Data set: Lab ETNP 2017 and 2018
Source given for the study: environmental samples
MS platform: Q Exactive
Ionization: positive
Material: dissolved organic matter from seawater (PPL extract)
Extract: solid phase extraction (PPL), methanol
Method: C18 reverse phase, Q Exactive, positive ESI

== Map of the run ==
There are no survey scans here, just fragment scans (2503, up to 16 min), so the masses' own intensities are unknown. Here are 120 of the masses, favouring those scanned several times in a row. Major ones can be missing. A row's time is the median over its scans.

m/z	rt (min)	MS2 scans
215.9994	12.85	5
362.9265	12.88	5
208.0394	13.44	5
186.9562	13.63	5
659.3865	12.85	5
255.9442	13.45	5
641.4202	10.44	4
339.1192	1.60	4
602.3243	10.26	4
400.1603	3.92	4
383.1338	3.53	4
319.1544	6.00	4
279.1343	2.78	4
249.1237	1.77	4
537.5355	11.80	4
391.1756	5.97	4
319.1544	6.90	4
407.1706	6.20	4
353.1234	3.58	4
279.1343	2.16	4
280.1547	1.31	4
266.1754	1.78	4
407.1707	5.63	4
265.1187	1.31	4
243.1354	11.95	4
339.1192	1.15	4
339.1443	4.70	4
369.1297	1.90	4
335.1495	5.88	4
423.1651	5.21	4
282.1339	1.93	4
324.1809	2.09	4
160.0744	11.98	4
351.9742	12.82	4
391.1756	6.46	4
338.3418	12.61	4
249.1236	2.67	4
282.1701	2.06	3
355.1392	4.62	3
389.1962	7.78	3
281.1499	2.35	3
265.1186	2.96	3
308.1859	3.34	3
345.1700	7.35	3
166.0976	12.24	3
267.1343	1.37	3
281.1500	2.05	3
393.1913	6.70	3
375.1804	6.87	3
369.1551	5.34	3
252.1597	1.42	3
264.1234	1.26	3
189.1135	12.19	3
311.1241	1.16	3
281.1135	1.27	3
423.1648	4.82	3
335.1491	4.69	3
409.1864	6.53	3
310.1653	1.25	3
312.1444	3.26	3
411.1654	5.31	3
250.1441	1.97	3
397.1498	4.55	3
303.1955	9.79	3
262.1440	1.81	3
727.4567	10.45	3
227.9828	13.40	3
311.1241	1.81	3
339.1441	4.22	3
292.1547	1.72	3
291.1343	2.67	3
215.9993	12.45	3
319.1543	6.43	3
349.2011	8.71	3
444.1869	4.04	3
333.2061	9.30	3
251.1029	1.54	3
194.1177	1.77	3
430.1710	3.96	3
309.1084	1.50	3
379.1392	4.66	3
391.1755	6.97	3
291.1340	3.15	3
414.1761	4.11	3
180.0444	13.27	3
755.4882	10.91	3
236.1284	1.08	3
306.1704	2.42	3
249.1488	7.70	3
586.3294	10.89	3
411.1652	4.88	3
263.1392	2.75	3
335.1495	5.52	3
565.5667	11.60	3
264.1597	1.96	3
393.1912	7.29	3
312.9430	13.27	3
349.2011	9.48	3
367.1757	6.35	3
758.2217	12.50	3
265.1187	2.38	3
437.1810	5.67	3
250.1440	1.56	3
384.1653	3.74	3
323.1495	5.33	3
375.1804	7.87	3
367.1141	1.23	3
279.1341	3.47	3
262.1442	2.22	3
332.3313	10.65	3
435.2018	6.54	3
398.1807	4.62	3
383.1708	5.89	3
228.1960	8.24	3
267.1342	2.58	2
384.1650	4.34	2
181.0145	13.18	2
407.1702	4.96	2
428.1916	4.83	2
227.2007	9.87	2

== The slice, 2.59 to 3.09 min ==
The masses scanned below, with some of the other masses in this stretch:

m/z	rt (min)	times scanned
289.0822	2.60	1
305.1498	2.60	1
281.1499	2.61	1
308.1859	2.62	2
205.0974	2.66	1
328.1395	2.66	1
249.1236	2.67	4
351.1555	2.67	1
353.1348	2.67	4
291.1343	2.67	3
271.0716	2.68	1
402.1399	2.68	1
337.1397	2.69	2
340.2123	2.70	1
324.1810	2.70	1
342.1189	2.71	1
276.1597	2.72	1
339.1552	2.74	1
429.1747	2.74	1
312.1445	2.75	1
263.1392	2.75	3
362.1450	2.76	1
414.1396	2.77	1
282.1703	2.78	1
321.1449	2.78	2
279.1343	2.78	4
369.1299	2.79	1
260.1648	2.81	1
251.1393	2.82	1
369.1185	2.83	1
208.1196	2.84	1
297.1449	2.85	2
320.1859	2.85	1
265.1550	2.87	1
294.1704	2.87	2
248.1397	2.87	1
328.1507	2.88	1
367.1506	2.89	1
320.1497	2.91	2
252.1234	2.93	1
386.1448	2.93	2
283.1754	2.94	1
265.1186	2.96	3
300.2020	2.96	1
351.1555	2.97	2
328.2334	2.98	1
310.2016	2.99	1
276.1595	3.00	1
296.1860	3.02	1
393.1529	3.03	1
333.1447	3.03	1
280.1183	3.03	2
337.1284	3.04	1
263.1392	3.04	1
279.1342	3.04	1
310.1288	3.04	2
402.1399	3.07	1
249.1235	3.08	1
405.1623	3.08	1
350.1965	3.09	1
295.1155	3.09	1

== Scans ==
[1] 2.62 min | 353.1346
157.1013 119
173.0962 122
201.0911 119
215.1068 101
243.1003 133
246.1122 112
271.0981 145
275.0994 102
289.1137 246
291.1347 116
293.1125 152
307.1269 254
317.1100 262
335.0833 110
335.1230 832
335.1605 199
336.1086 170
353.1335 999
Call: Ion formula probably C16H21N2O7+.
Assigned peaks: 157.1013: C12H13+ | 173.0962: C12H13O+ | 201.0911: C13H13O2+ | 215.1068: C14H15O2+ | 246.1122: C14H16NO3+ | 275.0994: C11H17NO7+• | 291.1347: C15H19N2O4+ | 293.1125: C14H17N2O5+ | 335.1230: C16H19N2O6+ | 336.1086: C16H18NO7+ | 353.1335: C16H21N2O7+ precursor

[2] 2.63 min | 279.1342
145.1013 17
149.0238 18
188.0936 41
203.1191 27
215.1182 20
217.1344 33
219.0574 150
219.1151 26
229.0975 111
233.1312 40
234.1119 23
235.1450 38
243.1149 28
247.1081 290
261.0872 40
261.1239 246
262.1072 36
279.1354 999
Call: The ion is C14H19N2O4+. A better scan would help confirm this.
Assigned peaks: 149.0238: C8H5O3+ | 215.1182: C13H15N2O+ | 217.1344: C13H17N2O+ | 229.0975: C13H13N2O2+ | 234.1119: C13H16NO3+ | 235.1450: C13H19N2O2+ | 247.1081: C13H15N2O3+ | 261.1239: C14H17N2O3+ | 262.1072: C14H16NO4+ | 279.1354: C14H19N2O4+ precursor

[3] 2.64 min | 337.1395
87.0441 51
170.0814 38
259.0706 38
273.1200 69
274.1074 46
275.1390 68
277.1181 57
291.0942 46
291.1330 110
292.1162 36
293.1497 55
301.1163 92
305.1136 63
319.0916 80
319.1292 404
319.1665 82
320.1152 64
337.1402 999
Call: Ion formula probably C16H21N2O6+.
Assigned peaks: 87.0441: C4H7O2+ | 170.0814: C8H12NO3+ | 259.0706: C13H11N2O4+ | 273.1200: C12H19NO6+• | 274.1074: C15H16NO4+ | 275.1390: C15H19N2O3+ | 277.1181: C14H17N2O4+ | 293.1497: C15H21N2O4+ | 305.1136: C15H17N2O5+ | 319.1292: C16H19N2O5+ | 337.1402: C16H21N2O6+ precursor

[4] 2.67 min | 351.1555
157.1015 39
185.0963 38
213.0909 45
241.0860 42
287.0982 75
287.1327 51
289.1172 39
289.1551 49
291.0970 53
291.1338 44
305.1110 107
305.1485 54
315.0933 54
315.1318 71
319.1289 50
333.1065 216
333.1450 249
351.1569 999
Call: The ion is C17H23N2O6+. A better scan would help confirm this.
Assigned peaks: 157.1015: C12H13+ | 185.0963: C13H13O+ | 213.0909: C14H13O2+ | 241.0860: C15H13O3+ | 289.1551: C16H21N2O3+ | 291.0970: C14H15N2O5+ | 291.1338: C15H19N2O4+ | 319.1289: C16H19N2O5+ | 333.1450: C17H21N2O5+ | 351.1569: C17H23N2O6+ precursor

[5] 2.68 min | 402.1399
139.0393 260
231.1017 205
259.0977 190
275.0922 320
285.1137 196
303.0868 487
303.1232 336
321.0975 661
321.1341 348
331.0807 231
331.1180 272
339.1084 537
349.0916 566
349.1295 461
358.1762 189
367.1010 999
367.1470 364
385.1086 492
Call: Likely formula C17H20O10 ([M+NH4]+, ion C17H24NO10+).
Assigned peaks: 139.0393: C7H7O3+ | 231.1017: C14H15O3+ | 275.0922: C15H15O5+ | 303.0868: C16H15O6+ | 321.0975: C16H17O7+ | 331.0807: C17H15O7+ | 339.1084: C16H19O8+ | 349.0916: C17H17O8+

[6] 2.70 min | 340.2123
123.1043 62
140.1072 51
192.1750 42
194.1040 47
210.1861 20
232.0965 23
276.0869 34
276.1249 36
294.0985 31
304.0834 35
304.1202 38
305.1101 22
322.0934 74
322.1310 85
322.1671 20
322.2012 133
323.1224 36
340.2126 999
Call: Ion formula probably C18H30NO5+.

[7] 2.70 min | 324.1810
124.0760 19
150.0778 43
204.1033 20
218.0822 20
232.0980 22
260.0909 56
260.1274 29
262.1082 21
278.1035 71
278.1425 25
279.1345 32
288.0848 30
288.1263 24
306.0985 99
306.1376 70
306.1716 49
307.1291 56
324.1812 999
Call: Ion formula probably C17H26NO5+. This ion alone may not settle the call.

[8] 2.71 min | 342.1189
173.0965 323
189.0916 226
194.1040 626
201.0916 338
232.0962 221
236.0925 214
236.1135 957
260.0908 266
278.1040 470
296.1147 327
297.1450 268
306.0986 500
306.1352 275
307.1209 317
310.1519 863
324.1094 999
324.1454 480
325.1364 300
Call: Likely formula C15H19NO8 ([M+H]+, ion C15H20NO8+).

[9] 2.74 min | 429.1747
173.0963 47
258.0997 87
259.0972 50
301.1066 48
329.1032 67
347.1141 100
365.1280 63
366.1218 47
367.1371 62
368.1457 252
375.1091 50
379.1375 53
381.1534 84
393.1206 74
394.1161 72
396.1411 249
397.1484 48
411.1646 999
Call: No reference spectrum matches. Formula candidates: C19H26N4NaO6+, score 0.42; C14H30N4O9P+, score 0.21. Precursor loses H2O to 411.1646.

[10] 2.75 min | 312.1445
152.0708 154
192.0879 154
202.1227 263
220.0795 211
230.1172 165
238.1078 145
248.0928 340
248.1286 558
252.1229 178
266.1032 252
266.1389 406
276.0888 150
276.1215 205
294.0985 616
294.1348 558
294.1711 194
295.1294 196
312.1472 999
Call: Likely formula C15H21NO6 ([M+H]+, ion C15H22NO6+).
Assigned peaks: 152.0708: C8H10NO2+ | 202.1227: C13H16NO+ | 230.1172: C14H16NO2+ | 238.1078: C12H16NO4+ | 248.0928: C13H14NO4+ | 248.1286: C14H18NO3+ | 252.1229: C13H18NO4+ | 266.1032: C13H16NO5+ | 266.1389: C14H20NO4+ | 294.1348: C15H20NO5+ | 312.1472: C15H22NO6+ precursor
Structure candidates for C15H21NO6 [M+H]+, most likely first: Domoic acid, CC(=CC=CC(C)C(=O)O)C1CNC(C(=O)O)C1CC(=O)O, p=0.19 | none of these, p=0.81

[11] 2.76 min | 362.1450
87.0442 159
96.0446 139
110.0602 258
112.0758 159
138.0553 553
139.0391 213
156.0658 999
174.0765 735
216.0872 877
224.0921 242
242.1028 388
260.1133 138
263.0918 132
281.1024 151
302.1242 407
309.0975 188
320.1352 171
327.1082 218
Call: The ion is C15H24NO9+.
Assigned peaks: 87.0442: C4H7O2+ | 96.0446: C5H6NO+ | 110.0602: C6H8NO+ | 112.0758: C6H10NO+ | 138.0553: C7H8NO2+ | 139.0391: C7H7O3+ | 156.0658: C7H10NO3+ | 174.0765: C7H12NO4+ | 216.0872: C9H14NO5+ | 224.0921: C11H14NO4+ | 242.1028: C11H16NO5+ | 260.1133: C11H18NO6+ | 263.0918: C14H15O5+ | 281.1024: C14H17O6+ | 302.1242: C13H20NO7+ | 309.0975: C15H17O7+ | 320.1352: C13H22NO8+ | 327.1082: C15H19O8+

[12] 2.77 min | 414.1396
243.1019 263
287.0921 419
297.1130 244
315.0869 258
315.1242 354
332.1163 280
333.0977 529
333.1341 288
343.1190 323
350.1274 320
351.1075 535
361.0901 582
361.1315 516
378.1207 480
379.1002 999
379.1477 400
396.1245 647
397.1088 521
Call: Likely formula C18H20O10 ([M+NH4]+, ion C18H24NO10+).

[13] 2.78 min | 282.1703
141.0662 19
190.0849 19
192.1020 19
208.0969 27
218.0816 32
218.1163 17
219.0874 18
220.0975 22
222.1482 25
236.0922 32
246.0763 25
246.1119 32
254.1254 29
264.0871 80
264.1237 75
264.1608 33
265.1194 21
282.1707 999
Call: Likely formula C15H23NO4 ([M+H]+, ion C15H24NO4+).

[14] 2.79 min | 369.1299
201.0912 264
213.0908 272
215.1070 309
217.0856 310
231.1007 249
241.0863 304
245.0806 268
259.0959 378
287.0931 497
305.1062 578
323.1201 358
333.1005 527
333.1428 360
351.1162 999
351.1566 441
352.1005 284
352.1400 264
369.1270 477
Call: The ion is C16H21N2O8+. A better scan would help confirm this.
Assigned peaks: 201.0912: C13H13O2+ | 213.0908: C14H13O2+ | 215.1070: C14H15O2+ | 217.0856: C13H13O3+ | 241.0863: C15H13O3+ | 245.0806: C14H13O4+ | 259.0959: C15H15O4+ | 369.1270: C16H21N2O8+ precursor

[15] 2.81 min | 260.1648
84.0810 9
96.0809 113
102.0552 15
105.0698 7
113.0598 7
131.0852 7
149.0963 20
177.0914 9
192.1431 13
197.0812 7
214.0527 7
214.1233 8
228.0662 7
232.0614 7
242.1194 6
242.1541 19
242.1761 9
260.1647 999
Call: The ion is C16H22NO2+.
Assigned peaks: 84.0810: C5H10N+ | 96.0809: C6H10N+ | 102.0552: C4H8NO2+ | 105.0698: C8H9+ | 113.0598: C6H9O2+ | 131.0852: C10H11+ | 149.0963: C10H13O+ | 177.0914: C11H13O2+ | 214.1233: C14H16NO+ | 242.1541: C16H20NO+ | 260.1647: C16H22NO2+ precursor

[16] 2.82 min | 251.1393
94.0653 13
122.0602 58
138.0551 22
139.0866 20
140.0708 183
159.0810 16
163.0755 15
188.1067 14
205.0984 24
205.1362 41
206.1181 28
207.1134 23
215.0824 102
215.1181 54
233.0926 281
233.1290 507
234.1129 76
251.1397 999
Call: Likely formula C13H18N2O3 ([M+H]+, ion C13H19N2O3+).
Assigned peaks: 122.0602: C7H8NO+ | 138.0551: C7H8NO2+ | 140.0708: C7H10NO2+ | 206.1181: C12H16NO2+ | 207.1134: C11H15N2O2+ | 215.1181: C13H15N2O+ | 233.1290: C13H17N2O2+ | 234.1129: C13H16NO3+ | 251.1397: C13H19N2O3+ precursor

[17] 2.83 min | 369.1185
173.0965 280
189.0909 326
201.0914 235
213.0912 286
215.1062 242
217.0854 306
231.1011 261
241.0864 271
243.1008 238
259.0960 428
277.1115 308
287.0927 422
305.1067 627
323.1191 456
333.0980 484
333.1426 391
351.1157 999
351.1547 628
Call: Ion formula probably C17H21O9+.
Assigned peaks: 173.0965: C12H13O+ | 189.0909: C12H13O2+ | 201.0914: C13H13O2+ | 213.0912: C14H13O2+ | 215.1062: C14H15O2+ | 217.0854: C13H13O3+ | 231.1011: C14H15O3+ | 241.0864: C15H13O3+ | 259.0960: C15H15O4+ | 287.0927: C16H15O5+ | 333.0980: C17H17O7+

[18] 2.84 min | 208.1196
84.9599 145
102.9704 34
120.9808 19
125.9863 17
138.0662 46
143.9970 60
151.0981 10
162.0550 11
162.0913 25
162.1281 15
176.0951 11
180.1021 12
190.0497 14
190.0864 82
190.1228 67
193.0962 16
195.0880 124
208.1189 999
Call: Ion formula probably C9H14N5O+. This ion alone may not settle the call.

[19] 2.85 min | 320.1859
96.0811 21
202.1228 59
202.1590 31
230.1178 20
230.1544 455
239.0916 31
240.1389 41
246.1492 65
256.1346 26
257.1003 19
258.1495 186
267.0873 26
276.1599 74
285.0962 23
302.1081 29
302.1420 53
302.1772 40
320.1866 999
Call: The ion is C18H26NO4+.
Assigned peaks: 96.0811: C6H10N+ | 202.1228: C13H16NO+ | 202.1590: C14H20N+ | 230.1178: C14H16NO2+ | 230.1544: C15H20NO+ | 240.1389: C16H18NO+ | 246.1492: C15H20NO2+ | 258.1495: C16H20NO2+ | 276.1599: C16H22NO3+ | 320.1866: C18H26NO4+ precursor

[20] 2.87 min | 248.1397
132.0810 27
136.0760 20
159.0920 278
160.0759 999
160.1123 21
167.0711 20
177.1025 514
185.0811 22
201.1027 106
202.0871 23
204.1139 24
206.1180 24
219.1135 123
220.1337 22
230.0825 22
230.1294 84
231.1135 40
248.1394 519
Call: Tentatively 3-amino-N-[2-(5-hydroxy-1H-indol-3-yl)ethyl]propanamide, NCCC(=O)NCCc1c[nH]c2ccc(O)cc12 (C13H17N3O2, [M+H]+).
Assigned peaks: 159.0920: C10H11N2+ | 160.0759: C10H10NO+ | 177.1025: C10H13N2O+ | 201.1027: C12H13N2O+ | 219.1135: C12H15N2O2+ | 230.1294: C13H16N3O+ | 248.1394: C13H18N3O2+ precursor
Structure candidates for C13H17N3O2 [M+H]+, most likely first: 3-amino-N-[2-(5-hydroxy-1H-indol-3-yl)ethyl]propanamide, NCCC(=O)NCCc1c[nH]c2ccc(O)cc12, p=0.68 | none of these, p=0.32

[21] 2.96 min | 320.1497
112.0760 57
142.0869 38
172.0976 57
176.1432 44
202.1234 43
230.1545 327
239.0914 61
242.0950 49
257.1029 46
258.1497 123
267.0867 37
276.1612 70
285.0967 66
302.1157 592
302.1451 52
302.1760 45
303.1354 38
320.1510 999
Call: Ion formula probably C17H22NO5+.
Assigned peaks: 112.0760: C6H10NO+ | 142.0869: C7H12NO2+ | 172.0976: C8H14NO3+ | 176.1432: C12H18N+ | 202.1234: C13H16NO+ | 230.1545: C15H20NO+ | 239.0914: C12H15O5+ | 258.1497: C16H20NO2+ | 302.1157: C17H18O5+• | 320.1510: C17H22NO5+ precursor

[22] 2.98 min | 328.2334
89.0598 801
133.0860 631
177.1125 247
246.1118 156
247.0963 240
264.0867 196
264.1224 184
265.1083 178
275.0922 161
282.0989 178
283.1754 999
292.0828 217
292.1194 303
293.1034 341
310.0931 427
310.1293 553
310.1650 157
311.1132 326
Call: Likely formula C14H30O7 ([M+NH4]+, ion C14H34NO7+). Much of the strong signal is not assigned to this ion.

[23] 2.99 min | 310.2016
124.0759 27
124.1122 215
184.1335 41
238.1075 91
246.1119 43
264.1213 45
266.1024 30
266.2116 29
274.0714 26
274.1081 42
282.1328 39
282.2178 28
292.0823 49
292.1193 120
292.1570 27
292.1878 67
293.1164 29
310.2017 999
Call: Ion formula probably C17H28NO4+. A better scan would help confirm this.

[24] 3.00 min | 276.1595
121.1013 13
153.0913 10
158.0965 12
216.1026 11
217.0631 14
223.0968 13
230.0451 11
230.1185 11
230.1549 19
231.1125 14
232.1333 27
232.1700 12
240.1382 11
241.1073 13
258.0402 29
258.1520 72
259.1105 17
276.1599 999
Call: Likely formula C16H21NO3 ([M+H]+, ion C16H22NO3+).
Assigned peaks: 121.1013: C9H13+ | 153.0913: C9H13O2+ | 158.0965: C11H12N+ | 216.1026: C13H14NO2+ | 230.1185: C14H16NO2+ | 230.1549: C15H20NO+ | 232.1333: C14H18NO2+ | 232.1700: C15H22NO+ | 240.1382: C16H18NO+ | 276.1599: C16H22NO3+ precursor
Structure candidates for C16H21NO3 [M+H]+, most likely first: Annotine, CC12CC34C5CCCN3CC=CC4(O)C1CC5OC2=O, p=0.20 | none of these, p=0.80

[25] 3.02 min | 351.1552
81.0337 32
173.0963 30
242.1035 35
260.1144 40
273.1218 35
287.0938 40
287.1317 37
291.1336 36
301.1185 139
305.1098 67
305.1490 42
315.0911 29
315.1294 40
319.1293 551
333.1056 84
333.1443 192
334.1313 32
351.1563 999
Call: Ion formula probably C17H23N2O6+.
Assigned peaks: 81.0337: C5H5O+ | 173.0963: C12H13O+ | 242.1035: C11H16NO5+ | 291.1336: C15H19N2O4+ | 301.1185: C16H17N2O4+ | 305.1490: C16H21N2O4+ | 319.1293: C16H19N2O5+ | 333.1443: C17H21N2O5+ | 351.1563: C17H23N2O6+ precursor

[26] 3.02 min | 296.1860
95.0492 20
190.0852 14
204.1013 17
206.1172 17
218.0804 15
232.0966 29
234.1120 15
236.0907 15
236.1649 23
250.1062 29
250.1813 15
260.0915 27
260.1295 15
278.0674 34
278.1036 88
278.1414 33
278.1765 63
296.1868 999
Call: Ion formula probably C16H26NO4+.

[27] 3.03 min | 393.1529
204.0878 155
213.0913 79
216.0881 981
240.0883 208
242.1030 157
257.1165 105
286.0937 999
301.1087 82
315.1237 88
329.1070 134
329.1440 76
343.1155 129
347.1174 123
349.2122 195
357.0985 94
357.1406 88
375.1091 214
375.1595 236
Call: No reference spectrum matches. No formula scored well.

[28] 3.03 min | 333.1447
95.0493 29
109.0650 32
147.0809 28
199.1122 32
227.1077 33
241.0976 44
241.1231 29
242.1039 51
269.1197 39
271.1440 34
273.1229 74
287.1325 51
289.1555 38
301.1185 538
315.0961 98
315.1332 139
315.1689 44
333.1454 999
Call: Ion formula probably C17H21N2O5+.
Assigned peaks: 95.0493: C6H7O+ | 109.0650: C7H9O+ | 147.0809: C10H11O+ | 199.1122: C14H15O+ | 227.1077: C15H15O2+ | 241.0976: C14H13N2O2+ | 241.1231: C16H17O2+ | 271.1440: C16H19N2O2+ | 273.1229: C15H17N2O3+ | 289.1555: C16H21N2O3+ | 301.1185: C16H17N2O4+ | 315.1332: C17H19N2O4+ | 333.1454: C17H21N2O5+ precursor

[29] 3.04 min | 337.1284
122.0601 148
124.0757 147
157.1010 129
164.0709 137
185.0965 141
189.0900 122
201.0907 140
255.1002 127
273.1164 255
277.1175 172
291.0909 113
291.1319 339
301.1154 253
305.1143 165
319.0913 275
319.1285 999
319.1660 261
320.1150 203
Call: Ion formula probably C17H21O7+. Possibly formed in the source.

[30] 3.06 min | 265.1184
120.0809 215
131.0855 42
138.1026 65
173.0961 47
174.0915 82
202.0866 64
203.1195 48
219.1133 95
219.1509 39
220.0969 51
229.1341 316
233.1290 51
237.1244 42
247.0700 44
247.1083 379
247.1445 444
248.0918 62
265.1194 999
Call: The ion is C13H17N2O4+.
Assigned peaks: 120.0809: C8H10N+ | 131.0855: C10H11+ | 173.0961: C12H13O+ | 174.0915: C11H12NO+ | 202.0866: C12H12NO2+ | 219.1133: C12H15N2O2+ | 220.0969: C12H14NO3+ | 237.1244: C12H17N2O3+ | 247.1083: C13H15N2O3+ | 248.0918: C13H14NO4+ | 265.1194: C13H17N2O4+ precursor

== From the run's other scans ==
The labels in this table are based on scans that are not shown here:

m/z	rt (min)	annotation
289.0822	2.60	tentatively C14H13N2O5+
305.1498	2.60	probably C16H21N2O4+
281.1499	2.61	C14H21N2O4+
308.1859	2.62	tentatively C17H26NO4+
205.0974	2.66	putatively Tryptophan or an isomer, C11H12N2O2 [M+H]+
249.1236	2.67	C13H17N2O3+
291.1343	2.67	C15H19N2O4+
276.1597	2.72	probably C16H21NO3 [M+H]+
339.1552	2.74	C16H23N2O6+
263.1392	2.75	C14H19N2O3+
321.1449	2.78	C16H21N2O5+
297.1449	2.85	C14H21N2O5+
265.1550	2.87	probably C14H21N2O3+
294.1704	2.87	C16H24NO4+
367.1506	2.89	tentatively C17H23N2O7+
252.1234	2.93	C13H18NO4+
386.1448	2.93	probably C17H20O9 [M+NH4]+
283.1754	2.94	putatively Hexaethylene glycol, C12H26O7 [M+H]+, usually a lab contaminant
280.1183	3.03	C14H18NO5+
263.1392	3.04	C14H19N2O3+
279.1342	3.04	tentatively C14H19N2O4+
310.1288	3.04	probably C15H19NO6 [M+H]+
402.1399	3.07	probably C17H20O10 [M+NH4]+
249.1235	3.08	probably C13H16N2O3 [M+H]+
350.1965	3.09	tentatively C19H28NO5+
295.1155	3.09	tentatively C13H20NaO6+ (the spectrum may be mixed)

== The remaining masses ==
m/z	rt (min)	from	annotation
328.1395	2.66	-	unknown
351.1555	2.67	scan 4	probably C17H23N2O6+
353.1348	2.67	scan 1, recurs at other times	tentatively C16H21N2O7+ (perhaps background, or a peak's tail)
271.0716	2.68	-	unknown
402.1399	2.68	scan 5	probably C17H20O10 [M+NH4]+
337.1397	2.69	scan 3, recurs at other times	tentatively C16H21N2O6+ (perhaps background, or a peak's tail)
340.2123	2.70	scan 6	tentatively C18H30NO5+
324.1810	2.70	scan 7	tentatively C17H26NO5+
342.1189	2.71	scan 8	probably C15H19NO8 [M+H]+
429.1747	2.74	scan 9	unknown
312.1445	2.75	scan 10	probably C15H21NO6 [M+H]+
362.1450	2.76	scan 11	C15H24NO9+
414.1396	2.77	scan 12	probably C18H20O10 [M+NH4]+
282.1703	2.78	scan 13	probably C15H23NO4 [M+H]+
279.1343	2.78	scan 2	probably C14H19N2O4+
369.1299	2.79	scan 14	probably C16H21N2O8+
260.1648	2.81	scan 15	C16H22NO2+
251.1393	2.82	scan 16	probably C13H18N2O3 [M+H]+
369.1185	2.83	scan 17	tentatively C17H21O9+
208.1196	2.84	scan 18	tentatively C9H14N5O+
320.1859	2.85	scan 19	C18H26NO4+
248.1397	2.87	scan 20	tentatively 3-amino-N-[2-(5-hydroxy-1H-indol-3-yl)ethyl]propanamide, C13H17N3O2 [M+H]+
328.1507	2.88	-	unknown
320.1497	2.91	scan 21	tentatively C17H22NO5+
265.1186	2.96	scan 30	C13H17N2O4+
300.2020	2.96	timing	probably [M+NH4]+ of the molecule that gives 283.1754 (putatively Hexaethylene glycol), usually a lab contaminant
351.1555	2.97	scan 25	tentatively C17H23N2O6+
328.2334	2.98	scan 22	probably C14H30O7 [M+NH4]+ (the spectrum may be mixed)
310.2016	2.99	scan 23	tentatively C17H28NO4+
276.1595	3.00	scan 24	probably C16H21NO3 [M+H]+
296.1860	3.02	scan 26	tentatively C16H26NO4+
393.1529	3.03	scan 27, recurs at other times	unknown (perhaps background, or a peak's tail)
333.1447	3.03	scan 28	tentatively C17H21N2O5+
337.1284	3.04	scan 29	tentatively C17H21O7+
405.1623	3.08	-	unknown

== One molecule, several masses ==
- At 2.94 min, 2 masses probably come from one molecule, putatively Hexaethylene glycol (C12H26O7), usually a lab contaminant: 283.1754 [M+H]+ and 300.2020 [M+NH4]+.